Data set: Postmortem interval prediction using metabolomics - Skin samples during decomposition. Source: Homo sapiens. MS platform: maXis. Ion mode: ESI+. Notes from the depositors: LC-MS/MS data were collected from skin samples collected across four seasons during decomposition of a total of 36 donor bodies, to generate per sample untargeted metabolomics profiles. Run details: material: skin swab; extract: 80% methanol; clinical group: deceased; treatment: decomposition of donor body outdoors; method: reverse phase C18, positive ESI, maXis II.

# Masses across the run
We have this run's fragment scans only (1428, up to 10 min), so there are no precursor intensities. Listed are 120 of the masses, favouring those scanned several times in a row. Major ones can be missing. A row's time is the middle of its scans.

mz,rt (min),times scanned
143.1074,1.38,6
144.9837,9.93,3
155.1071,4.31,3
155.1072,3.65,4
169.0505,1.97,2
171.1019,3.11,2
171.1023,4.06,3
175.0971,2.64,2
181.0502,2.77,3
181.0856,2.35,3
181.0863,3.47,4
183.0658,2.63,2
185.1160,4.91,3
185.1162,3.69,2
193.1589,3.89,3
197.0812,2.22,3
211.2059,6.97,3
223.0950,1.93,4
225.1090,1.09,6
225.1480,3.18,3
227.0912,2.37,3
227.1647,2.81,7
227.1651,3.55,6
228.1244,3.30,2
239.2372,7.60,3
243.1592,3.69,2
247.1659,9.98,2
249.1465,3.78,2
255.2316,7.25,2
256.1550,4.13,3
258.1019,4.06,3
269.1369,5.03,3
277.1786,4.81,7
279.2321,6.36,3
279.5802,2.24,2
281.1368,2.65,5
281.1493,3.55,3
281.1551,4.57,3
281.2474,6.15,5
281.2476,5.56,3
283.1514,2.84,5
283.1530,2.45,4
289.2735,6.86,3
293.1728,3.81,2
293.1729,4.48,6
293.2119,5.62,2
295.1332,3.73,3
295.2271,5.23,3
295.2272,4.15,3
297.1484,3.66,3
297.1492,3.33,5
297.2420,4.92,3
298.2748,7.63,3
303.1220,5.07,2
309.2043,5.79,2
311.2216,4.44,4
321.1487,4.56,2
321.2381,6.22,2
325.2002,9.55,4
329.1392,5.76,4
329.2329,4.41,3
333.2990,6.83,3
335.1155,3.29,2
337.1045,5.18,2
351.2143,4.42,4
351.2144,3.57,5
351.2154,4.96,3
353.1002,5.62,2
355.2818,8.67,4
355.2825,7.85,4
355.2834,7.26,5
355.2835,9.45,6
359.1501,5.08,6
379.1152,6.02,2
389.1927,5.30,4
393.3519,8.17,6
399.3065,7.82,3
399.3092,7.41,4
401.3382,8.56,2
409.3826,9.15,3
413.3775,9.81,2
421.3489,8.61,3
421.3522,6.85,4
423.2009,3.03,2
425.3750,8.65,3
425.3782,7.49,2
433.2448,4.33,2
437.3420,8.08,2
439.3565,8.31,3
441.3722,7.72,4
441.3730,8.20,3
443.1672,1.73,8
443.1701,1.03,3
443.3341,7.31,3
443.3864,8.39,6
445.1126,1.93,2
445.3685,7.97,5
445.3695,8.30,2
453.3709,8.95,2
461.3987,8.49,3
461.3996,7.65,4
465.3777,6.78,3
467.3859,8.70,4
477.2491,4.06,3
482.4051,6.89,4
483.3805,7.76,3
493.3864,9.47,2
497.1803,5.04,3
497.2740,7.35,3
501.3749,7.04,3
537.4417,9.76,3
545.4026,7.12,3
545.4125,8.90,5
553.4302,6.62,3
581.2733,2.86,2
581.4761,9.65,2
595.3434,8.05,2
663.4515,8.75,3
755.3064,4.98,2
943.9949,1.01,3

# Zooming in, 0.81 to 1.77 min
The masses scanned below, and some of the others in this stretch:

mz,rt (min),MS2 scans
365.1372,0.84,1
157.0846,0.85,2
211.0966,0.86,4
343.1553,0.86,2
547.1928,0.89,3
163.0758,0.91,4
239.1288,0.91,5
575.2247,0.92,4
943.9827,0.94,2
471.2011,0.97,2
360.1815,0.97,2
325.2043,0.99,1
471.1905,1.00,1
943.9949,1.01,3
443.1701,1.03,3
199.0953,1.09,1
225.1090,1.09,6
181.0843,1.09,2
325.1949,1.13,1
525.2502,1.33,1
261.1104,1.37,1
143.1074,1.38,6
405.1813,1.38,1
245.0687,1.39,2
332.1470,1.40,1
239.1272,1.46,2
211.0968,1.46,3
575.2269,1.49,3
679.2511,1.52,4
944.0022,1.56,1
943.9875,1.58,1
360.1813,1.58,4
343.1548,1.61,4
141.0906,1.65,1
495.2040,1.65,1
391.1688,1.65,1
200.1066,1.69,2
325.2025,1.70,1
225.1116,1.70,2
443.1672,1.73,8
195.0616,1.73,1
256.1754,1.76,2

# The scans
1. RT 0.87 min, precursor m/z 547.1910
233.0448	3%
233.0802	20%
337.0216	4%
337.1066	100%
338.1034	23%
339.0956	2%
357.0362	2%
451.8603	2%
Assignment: Tentative formulas, best first: C26H31N2O11+ 0.12.

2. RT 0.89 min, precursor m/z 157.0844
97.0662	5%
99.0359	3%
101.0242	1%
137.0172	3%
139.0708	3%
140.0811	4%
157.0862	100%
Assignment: The ion is C8H13O3+. This scan alone may not settle the call.

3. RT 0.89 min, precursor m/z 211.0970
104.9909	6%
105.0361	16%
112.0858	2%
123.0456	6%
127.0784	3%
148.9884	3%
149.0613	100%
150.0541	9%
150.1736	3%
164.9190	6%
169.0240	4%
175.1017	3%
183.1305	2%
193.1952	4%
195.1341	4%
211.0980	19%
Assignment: [M+H]+ of C11H14O4, probably 2-(2-Hydroxyethoxy)ethyl benzoate, O=C(OCCOCCO)c1ccccc1. Estimated probability 0.76. Likely class: Benzene and substituted derivatives. This scan alone may not settle the call.
Candidates for C11H14O4 [M+H]+, with the chance of each: 2-(2-Hydroxyethoxy)ethyl benzoate, O=C(OCCOCCO)c1ccccc1, p=76% | something else, p=24%
Peak formulas, by exact mass: m/z 123.0456 C7H7O2+ (*OC(=O)c1ccccc1) | m/z 149.0613 C9H9O2+ (*CCOC(=O)c1ccccc1) | m/z 211.0980 C11H15O4+ (precursor)

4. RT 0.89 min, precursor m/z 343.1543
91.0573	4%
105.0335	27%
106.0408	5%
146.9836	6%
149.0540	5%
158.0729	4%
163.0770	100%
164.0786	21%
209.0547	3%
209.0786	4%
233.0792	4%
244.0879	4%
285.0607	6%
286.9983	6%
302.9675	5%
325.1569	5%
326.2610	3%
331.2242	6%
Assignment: [M+H]+ of C20H22O5, probably Di(propylene glycol) dibenzoate, CC(COCC(C)OC(=O)c1ccccc1)OC(=O)c1ccccc1. This scan alone may not settle the call. Estimated probability 0.76.
Candidates for C20H22O5 [M+H]+, with the chance of each: Di(propylene glycol) dibenzoate, CC(COCC(C)OC(=O)c1ccccc1)OC(=O)c1ccccc1, p=76% | 3-(3-benzoyloxypropoxy)propyl benzoate, O=C(OCCCOCCCOC(=O)c1ccccc1)c1ccccc1, p=6% | 2-(2-benzoyloxypropoxy)propyl benzoate, CC(COC(=O)c1ccccc1)OCC(C)OC(=O)c1ccccc1, p=5% | something else, p=13%
Peak formulas, by exact mass: m/z 105.0335 C7H5O+ benzoyl | m/z 163.0770 C10H11O2+ (*CC(C)OC(=O)c1ccccc1) | m/z 233.0792 C13H13O4+ loss of C7H10O

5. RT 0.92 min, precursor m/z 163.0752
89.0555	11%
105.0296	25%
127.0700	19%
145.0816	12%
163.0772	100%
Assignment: The ion is C10H11O2+. This scan alone may not settle the call.

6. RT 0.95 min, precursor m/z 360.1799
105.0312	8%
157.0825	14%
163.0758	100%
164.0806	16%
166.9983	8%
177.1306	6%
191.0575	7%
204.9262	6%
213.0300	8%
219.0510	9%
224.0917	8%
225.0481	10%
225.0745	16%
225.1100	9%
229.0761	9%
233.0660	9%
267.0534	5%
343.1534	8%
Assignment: [M+NH4]+ of C20H22O5; a weak lead is Di(propylene glycol) dibenzoate, CC(COCC(C)OC(=O)c1ccccc1)OC(=O)c1ccccc1 or something close to it. This scan alone may not settle the call. Estimated probability 0.60.
Candidates for C20H22O5 [M+NH4]+, with the chance of each: Di(propylene glycol) dibenzoate, CC(COCC(C)OC(=O)c1ccccc1)OC(=O)c1ccccc1, p=26% | 2-(2-benzoyloxypropoxy)propyl benzoate, CC(COC(=O)c1ccccc1)OCC(C)OC(=O)c1ccccc1, p=9% | 2-(1-benzoyloxypropan-2-yloxy)propyl benzoate, CC(COC(=O)c1ccccc1)OC(C)COC(=O)c1ccccc1, p=8% | 3-(3-benzoyloxypropoxy)propyl benzoate, O=C(OCCCOCCCOC(=O)c1ccccc1)c1ccccc1, p=6% | something else, p=51%
Peak formulas, by exact mass: m/z 163.0758 C10H11O2+ loss of C10H15NO3 | m/z 224.0917 C11H14NO4+ loss of C9H12O | m/z 225.0745 C11H13O5+ loss of C9H13N | m/z 225.1100 C12H17O4+ loss of C8H9NO | m/z 343.1534 C20H23O5+ loss of NH3

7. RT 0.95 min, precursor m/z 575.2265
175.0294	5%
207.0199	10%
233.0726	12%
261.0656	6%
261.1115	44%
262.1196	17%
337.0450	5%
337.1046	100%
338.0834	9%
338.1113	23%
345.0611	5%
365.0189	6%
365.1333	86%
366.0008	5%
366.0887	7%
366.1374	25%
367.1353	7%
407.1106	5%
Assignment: Ion C31H36NaO9+, likely [M+Na]+ of C31H36O9; structure open. Estimated probability 0.76.
Peak formulas, by exact mass: m/z 365.1333 C20H22NaO5+

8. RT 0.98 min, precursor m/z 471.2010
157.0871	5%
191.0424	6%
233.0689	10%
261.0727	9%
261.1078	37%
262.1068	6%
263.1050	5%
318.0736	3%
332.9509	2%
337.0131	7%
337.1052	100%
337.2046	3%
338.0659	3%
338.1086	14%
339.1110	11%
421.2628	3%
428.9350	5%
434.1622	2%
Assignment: Ion C24H32NaO8+, likely [M+Na]+ of C24H32O8; structure open. This scan alone may not settle the call. Estimated probability 0.72.
Peak formulas, by exact mass: m/z 157.0871 C8H13O3+ | m/z 261.0727 C12H14NaO5+ | m/z 261.1078 C13H18NaO4+ | m/z 263.1050 C16H16NaO2+ | m/z 337.1052 C18H18NaO5+ loss of C6H14O3 | m/z 339.1110 C16H19O8+ loss of C8H13Na

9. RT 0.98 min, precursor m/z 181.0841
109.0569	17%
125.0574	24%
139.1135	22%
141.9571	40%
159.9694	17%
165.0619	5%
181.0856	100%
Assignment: Tentative composition C10H13O3+. This scan alone may not settle the call.

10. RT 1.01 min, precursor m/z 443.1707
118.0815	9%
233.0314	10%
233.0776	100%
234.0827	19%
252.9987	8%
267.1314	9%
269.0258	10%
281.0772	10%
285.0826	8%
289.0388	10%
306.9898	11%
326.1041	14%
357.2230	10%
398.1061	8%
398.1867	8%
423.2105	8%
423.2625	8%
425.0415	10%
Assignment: Tentative composition C22H28NaO8+. This scan alone may not settle the call. Estimated probability 0.87.
Peak formulas, by exact mass: m/z 233.0314 C8H9O8+ | m/z 233.0776 C11H14NaO4+ | m/z 269.0258 C9H10NaO8+ loss of C13H18 | m/z 281.0772 C15H14NaO4+ loss of C7H14O4

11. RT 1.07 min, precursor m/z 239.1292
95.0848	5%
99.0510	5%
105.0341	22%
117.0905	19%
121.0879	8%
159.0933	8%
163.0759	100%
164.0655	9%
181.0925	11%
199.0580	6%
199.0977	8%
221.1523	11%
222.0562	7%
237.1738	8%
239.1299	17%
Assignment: Ion C13H19O4+, likely [M+H]+ of C13H18O4; structure open. Estimated probability 0.88. Likely class: Benzene and substituted derivatives. This scan alone may not settle the call.
Peak formulas, by exact mass: m/z 95.0848 C7H11+ loss of C6H8O4 | m/z 105.0341 C7H5O+ loss of C6H14O3 | m/z 117.0905 C6H13O2+ loss of C7H6O2 | m/z 163.0759 C10H11O2+ loss of C3H8O2 | m/z 199.0977 C10H15O4+ loss of C3H4 | m/z 239.1299 C13H19O4+ (precursor)

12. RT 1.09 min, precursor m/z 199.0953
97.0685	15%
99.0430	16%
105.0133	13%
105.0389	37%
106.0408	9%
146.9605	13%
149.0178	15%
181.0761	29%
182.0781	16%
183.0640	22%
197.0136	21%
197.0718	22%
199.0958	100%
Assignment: Tentative composition C10H15O4+. This scan alone may not settle the call. Much of the strong signal is not assigned to this ion.

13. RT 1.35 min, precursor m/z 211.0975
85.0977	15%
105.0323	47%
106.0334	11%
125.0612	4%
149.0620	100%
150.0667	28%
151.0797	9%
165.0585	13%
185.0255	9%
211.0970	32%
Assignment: The ion is C11H15O4+. This scan alone may not settle the call. Much of the strong signal is not assigned to this ion.

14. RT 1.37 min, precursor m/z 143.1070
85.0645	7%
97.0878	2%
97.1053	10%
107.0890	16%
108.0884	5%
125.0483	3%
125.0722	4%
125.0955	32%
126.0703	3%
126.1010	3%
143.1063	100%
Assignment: Ion C8H15O2+, likely [M+H]+ of C8H14O2; structure open. This scan alone may not settle the call. Estimated probability 0.92.
Candidates for C8H14O2 [M+H]+, with the chance of each: gamma-Octanolactone, CCCCC1CCC(=O)O1, p=9% | 3,6-Octanedione, CCC(=O)CCC(=O)CC, p=4% | 6-methylheptane-2,5-dione, CC(=O)CCC(=O)C(C)C, p=3% | 3-methylheptane-2,6-dione, CC(=O)CCC(C)C(C)=O, p=3% | 2,5-Octanedione, CCCC(=O)CCC(C)=O, p=3% | something else, p=78%
Peak formulas, by exact mass: m/z 85.0645 C5H9O+ loss of C3H6O | m/z 125.0955 C8H13O+ loss of H2O | m/z 143.1063 C8H15O2+ (precursor)

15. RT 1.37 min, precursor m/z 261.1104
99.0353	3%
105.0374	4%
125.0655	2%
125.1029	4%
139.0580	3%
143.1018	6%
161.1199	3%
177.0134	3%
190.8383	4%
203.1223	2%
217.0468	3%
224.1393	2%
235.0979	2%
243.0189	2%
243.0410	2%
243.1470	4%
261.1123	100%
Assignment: The ion is C13H18NaO4+. Another ion of the same compound would help confirm this.

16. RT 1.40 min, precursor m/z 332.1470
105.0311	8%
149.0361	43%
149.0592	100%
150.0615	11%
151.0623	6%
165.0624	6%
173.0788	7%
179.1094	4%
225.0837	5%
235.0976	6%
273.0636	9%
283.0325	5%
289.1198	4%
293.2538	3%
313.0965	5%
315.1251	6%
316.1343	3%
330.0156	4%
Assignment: Ion C18H22NO5+, likely [M+NH4]+ of C18H18O5; structure open. This scan alone may not settle the call. Estimated probability 0.71.
Candidates for C18H18O5 [M+NH4]+, with the chance of each: Diethylene glycol dibenzoate, O=C(OCCOCCOC(=O)c1ccccc1)c1ccccc1, p=32% | something else, p=68%
Peak formulas, by exact mass: m/z 149.0592 C9H9O2+ loss of C9H13NO3 | m/z 235.0976 C13H15O4+ loss of C5H7NO | m/z 315.1251 C18H19O5+ loss of NH3

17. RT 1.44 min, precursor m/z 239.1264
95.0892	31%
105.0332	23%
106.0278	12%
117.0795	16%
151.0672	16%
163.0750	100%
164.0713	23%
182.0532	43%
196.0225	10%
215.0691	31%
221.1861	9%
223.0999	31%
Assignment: Tentative composition C13H19O4+. This scan alone may not settle the call. Much of the strong signal is not assigned to this ion.

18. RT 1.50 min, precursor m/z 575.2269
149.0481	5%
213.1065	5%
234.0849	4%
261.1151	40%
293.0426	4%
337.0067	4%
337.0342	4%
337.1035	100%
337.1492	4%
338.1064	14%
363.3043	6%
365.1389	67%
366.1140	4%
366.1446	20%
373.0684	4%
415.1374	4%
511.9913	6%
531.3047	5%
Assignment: Ion C31H36NaO9+, likely [M+Na]+ of C31H36O9; structure open. This scan alone may not settle the call. Estimated probability 0.74.
Peak formulas, by exact mass: m/z 261.1151 C15H17O4+

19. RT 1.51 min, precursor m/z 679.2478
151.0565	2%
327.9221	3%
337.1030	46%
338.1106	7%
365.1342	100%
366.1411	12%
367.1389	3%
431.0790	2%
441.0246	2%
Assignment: Tentative composition C35H35N8O5S+. This scan alone may not settle the call. Estimated probability 0.56.
Candidates for C35H34N8O5S [M+H]+, with the chance of each: [C-]#[N+]C(=Cc1cc2c(s1)-c1ccc(N(C)CCOC(=O)NCc3ccc(COc4nc(N)nc5nc[nH]c45)cc3)cc1C2(C)C)C(=O)OC, p=17% | COC(=O)C(C#N)=Cc1cc2c(s1)-c1ccc(N(C)CCOC(=O)NCc3ccc(COc4nc(N)nc5nc[nH]c45)cc3)cc1C2(C)C, p=8% | something else, p=75%

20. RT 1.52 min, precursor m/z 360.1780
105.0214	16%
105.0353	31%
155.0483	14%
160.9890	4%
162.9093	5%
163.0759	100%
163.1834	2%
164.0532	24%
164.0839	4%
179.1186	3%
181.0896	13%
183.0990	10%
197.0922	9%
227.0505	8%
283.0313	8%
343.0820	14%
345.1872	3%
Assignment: The ion is C20H26NO5+. This scan alone may not settle the call. Estimated probability 0.95.
Candidates for C20H22O5 [M+NH4]+, with the chance of each: Di(propylene glycol) dibenzoate, CC(COCC(C)OC(=O)c1ccccc1)OC(=O)c1ccccc1, p=29% | something else, p=71%
Peak formulas, by exact mass: m/z 105.0353 C7H5O+ | m/z 155.0483 C11H7O+ | m/z 163.0759 C10H11O2+ loss of C10H15NO3

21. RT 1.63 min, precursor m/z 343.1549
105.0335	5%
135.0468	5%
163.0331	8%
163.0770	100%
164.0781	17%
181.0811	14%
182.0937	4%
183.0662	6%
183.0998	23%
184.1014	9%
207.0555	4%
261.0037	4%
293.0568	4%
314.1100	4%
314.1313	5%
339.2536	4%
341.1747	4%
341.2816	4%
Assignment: Tentatively Di(propylene glycol) dibenzoate, CC(COCC(C)OC(=O)c1ccccc1)OC(=O)c1ccccc1 (C20H22O5, [M+H]+). Estimated probability 0.54. Likely class: Benzene and substituted derivatives.
Candidates for C20H22O5 [M+H]+, with the chance of each: Di(propylene glycol) dibenzoate, CC(COCC(C)OC(=O)c1ccccc1)OC(=O)c1ccccc1, p=54% | 2-(2-benzoyloxypropoxy)propyl benzoate, CC(COC(=O)c1ccccc1)OCC(C)OC(=O)c1ccccc1, p=20% | 3-(3-benzoyloxypropoxy)propyl benzoate, O=C(OCCCOCCCOC(=O)c1ccccc1)c1ccccc1, p=6% | 2-(1-benzoyloxypropan-2-yloxy)propyl benzoate, CC(COC(=O)c1ccccc1)OC(C)COC(=O)c1ccccc1, p=6% | something else, p=14%
Peak formulas, by exact mass: m/z 105.0335 C7H5O+ | m/z 163.0770 C10H11O2+ loss of C10H12O3 | m/z 183.0662 C9H11O4+ loss of C11H12O | m/z 183.0998 C10H15O3+ loss of C10H8O2

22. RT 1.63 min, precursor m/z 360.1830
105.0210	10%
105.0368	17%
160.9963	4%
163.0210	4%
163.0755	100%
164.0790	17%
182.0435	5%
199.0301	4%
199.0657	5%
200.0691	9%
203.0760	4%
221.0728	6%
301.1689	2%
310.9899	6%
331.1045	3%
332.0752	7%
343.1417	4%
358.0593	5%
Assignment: [M+NH4]+ of C20H22O5; probably Di(propylene glycol) dibenzoate, CC(COCC(C)OC(=O)c1ccccc1)OC(=O)c1ccccc1 or a near isomer. Estimated probability 0.76. Likely class: Benzene and substituted derivatives. This scan alone may not settle the call.
Candidates for C20H22O5 [M+NH4]+, with the chance of each: Di(propylene glycol) dibenzoate, CC(COCC(C)OC(=O)c1ccccc1)OC(=O)c1ccccc1, p=42% | 2-(2-benzoyloxypropoxy)propyl benzoate, CC(COC(=O)c1ccccc1)OCC(C)OC(=O)c1ccccc1, p=17% | 2-(1-benzoyloxypropan-2-yloxy)propyl benzoate, CC(COC(=O)c1ccccc1)OC(C)COC(=O)c1ccccc1, p=9% | 3-(3-benzoyloxypropoxy)propyl benzoate, O=C(OCCCOCCCOC(=O)c1ccccc1)c1ccccc1, p=7% | something else, p=25%
Peak formulas, by exact mass: m/z 163.0755 C10H11O2+ loss of C10H15NO3 | m/z 182.0435 C8H8NO4+ loss of C12H18O | m/z 200.0691 C12H10NO2+ loss of C8H16O3

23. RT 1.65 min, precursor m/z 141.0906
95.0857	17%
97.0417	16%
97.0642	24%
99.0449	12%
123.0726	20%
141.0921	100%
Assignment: Ion C8H13O2+, likely [M+H]+ of C8H12O2; structure open. Estimated probability 0.73.
Candidates for C8H12O2 [M+H]+, with the chance of each: 9-methyl-1,4-dioxaspiro[4.4]non-8-ene, CC1=CCCC12OCCO2, p=4% | 4-butyl-2H-furan-5-one, CCCCC1=CCOC1=O, p=4% | 1-propan-2-yl-3-oxabicyclo[3.1.0]hexan-2-one, CC(C)C12CC1COC2=O, p=4% | something else, p=88%
Peak formulas, by exact mass: m/z 95.0857 C7H11+ loss of CH2O2 | m/z 97.0642 C6H9O+ loss of C2H4O | m/z 99.0449 C5H7O2+ loss of C3H6 | m/z 141.0921 C8H13O2+ (precursor)

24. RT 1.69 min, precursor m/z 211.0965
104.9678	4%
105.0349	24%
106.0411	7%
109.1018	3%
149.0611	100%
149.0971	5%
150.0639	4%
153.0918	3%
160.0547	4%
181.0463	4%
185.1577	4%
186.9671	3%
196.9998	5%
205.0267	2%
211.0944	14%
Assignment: [M+H]+ of C11H14O4, probably 2-(2-Hydroxyethoxy)ethyl benzoate, O=C(OCCOCCO)c1ccccc1. Estimated probability 0.74. Likely class: Benzene and substituted derivatives.
Candidates for C11H14O4 [M+H]+, with the chance of each: 2-(2-Hydroxyethoxy)ethyl benzoate, O=C(OCCOCCO)c1ccccc1, p=74% | something else, p=26%
Peak formulas, by exact mass: m/z 105.0349 C7H5O+ benzoyl | m/z 149.0611 C9H9O2+ (*CCOC(=O)c1ccccc1) | m/z 149.0971 C10H13O+ loss of CH2O3 | m/z 211.0944 C11H15O4+ (precursor)

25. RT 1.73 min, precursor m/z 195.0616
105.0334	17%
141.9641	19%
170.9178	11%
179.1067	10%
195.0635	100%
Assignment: Tentative composition C8H12NaO4+. This scan alone may not settle the call.

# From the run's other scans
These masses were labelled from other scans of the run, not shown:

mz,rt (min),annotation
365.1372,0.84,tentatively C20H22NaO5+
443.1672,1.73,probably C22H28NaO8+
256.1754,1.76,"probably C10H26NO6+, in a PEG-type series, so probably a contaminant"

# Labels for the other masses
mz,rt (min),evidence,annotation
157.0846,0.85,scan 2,probably C8H13O3+
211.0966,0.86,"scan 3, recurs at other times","likely 2-(2-Hydroxyethoxy)ethyl benzoate, C11H14O4 [M+H]+, usually a lab contaminant (perhaps background, or a peak's tail)"
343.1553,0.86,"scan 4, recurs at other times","likely Di(propylene glycol) dibenzoate, C20H22O5 [M+H]+, usually a lab contaminant (perhaps background, or a peak's tail)"
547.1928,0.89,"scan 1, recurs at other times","unknown (perhaps background, or a peak's tail)"
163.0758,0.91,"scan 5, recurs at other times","probably C10H11O2+ (perhaps background, or a peak's tail)"
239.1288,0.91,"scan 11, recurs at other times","probably C13H18O4 [M+H]+ (perhaps background, or a peak's tail)"
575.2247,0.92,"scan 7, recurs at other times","probably C31H36O9 [M+Na]+ (perhaps background, or a peak's tail)"
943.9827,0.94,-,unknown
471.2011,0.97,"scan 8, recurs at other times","probably C24H32O8 [M+Na]+ (perhaps background, or a peak's tail)"
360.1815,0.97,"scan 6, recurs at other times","tentatively Di(propylene glycol) dibenzoate or an isomer, C20H22O5 [M+NH4]+, usually a lab contaminant (perhaps background, or a peak's tail)"
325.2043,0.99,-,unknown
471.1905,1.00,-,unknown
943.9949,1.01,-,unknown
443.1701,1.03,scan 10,tentatively C22H28NaO8+
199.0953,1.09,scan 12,tentatively C10H15O4+ (the spectrum may be mixed)
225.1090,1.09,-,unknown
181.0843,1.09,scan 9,tentatively C10H13O3+
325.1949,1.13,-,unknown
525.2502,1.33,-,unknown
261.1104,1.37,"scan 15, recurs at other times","probably C13H18NaO4+ (perhaps background, or a peak's tail)"
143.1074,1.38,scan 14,probably C8H14O2 [M+H]+
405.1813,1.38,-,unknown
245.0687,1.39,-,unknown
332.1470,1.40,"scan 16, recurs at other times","probably C18H18O5 [M+NH4]+ (perhaps background, or a peak's tail)"
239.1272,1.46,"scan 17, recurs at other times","tentatively C13H19O4+ (the spectrum may be mixed) (perhaps background, or a peak's tail)"
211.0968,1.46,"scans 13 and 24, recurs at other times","likely 2-(2-Hydroxyethoxy)ethyl benzoate, C11H14O4 [M+H]+, usually a lab contaminant (perhaps background, or a peak's tail)"
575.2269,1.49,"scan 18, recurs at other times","probably C31H36O9 [M+Na]+ (perhaps background, or a peak's tail)"
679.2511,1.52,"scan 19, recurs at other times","tentatively C35H35N8O5S+ (perhaps background, or a peak's tail)"
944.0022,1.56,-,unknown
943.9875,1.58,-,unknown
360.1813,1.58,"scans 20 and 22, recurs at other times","likely Di(propylene glycol) dibenzoate or an isomer, C20H22O5 [M+NH4]+, usually a lab contaminant (perhaps background, or a peak's tail)"
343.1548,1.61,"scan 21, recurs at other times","tentatively Di(propylene glycol) dibenzoate, C20H22O5 [M+H]+, usually a lab contaminant (perhaps background, or a peak's tail)"
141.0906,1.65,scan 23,probably C8H12O2 [M+H]+
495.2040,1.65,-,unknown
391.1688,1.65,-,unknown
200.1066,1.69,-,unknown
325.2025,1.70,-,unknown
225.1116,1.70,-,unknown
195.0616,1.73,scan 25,tentatively C8H12NaO4+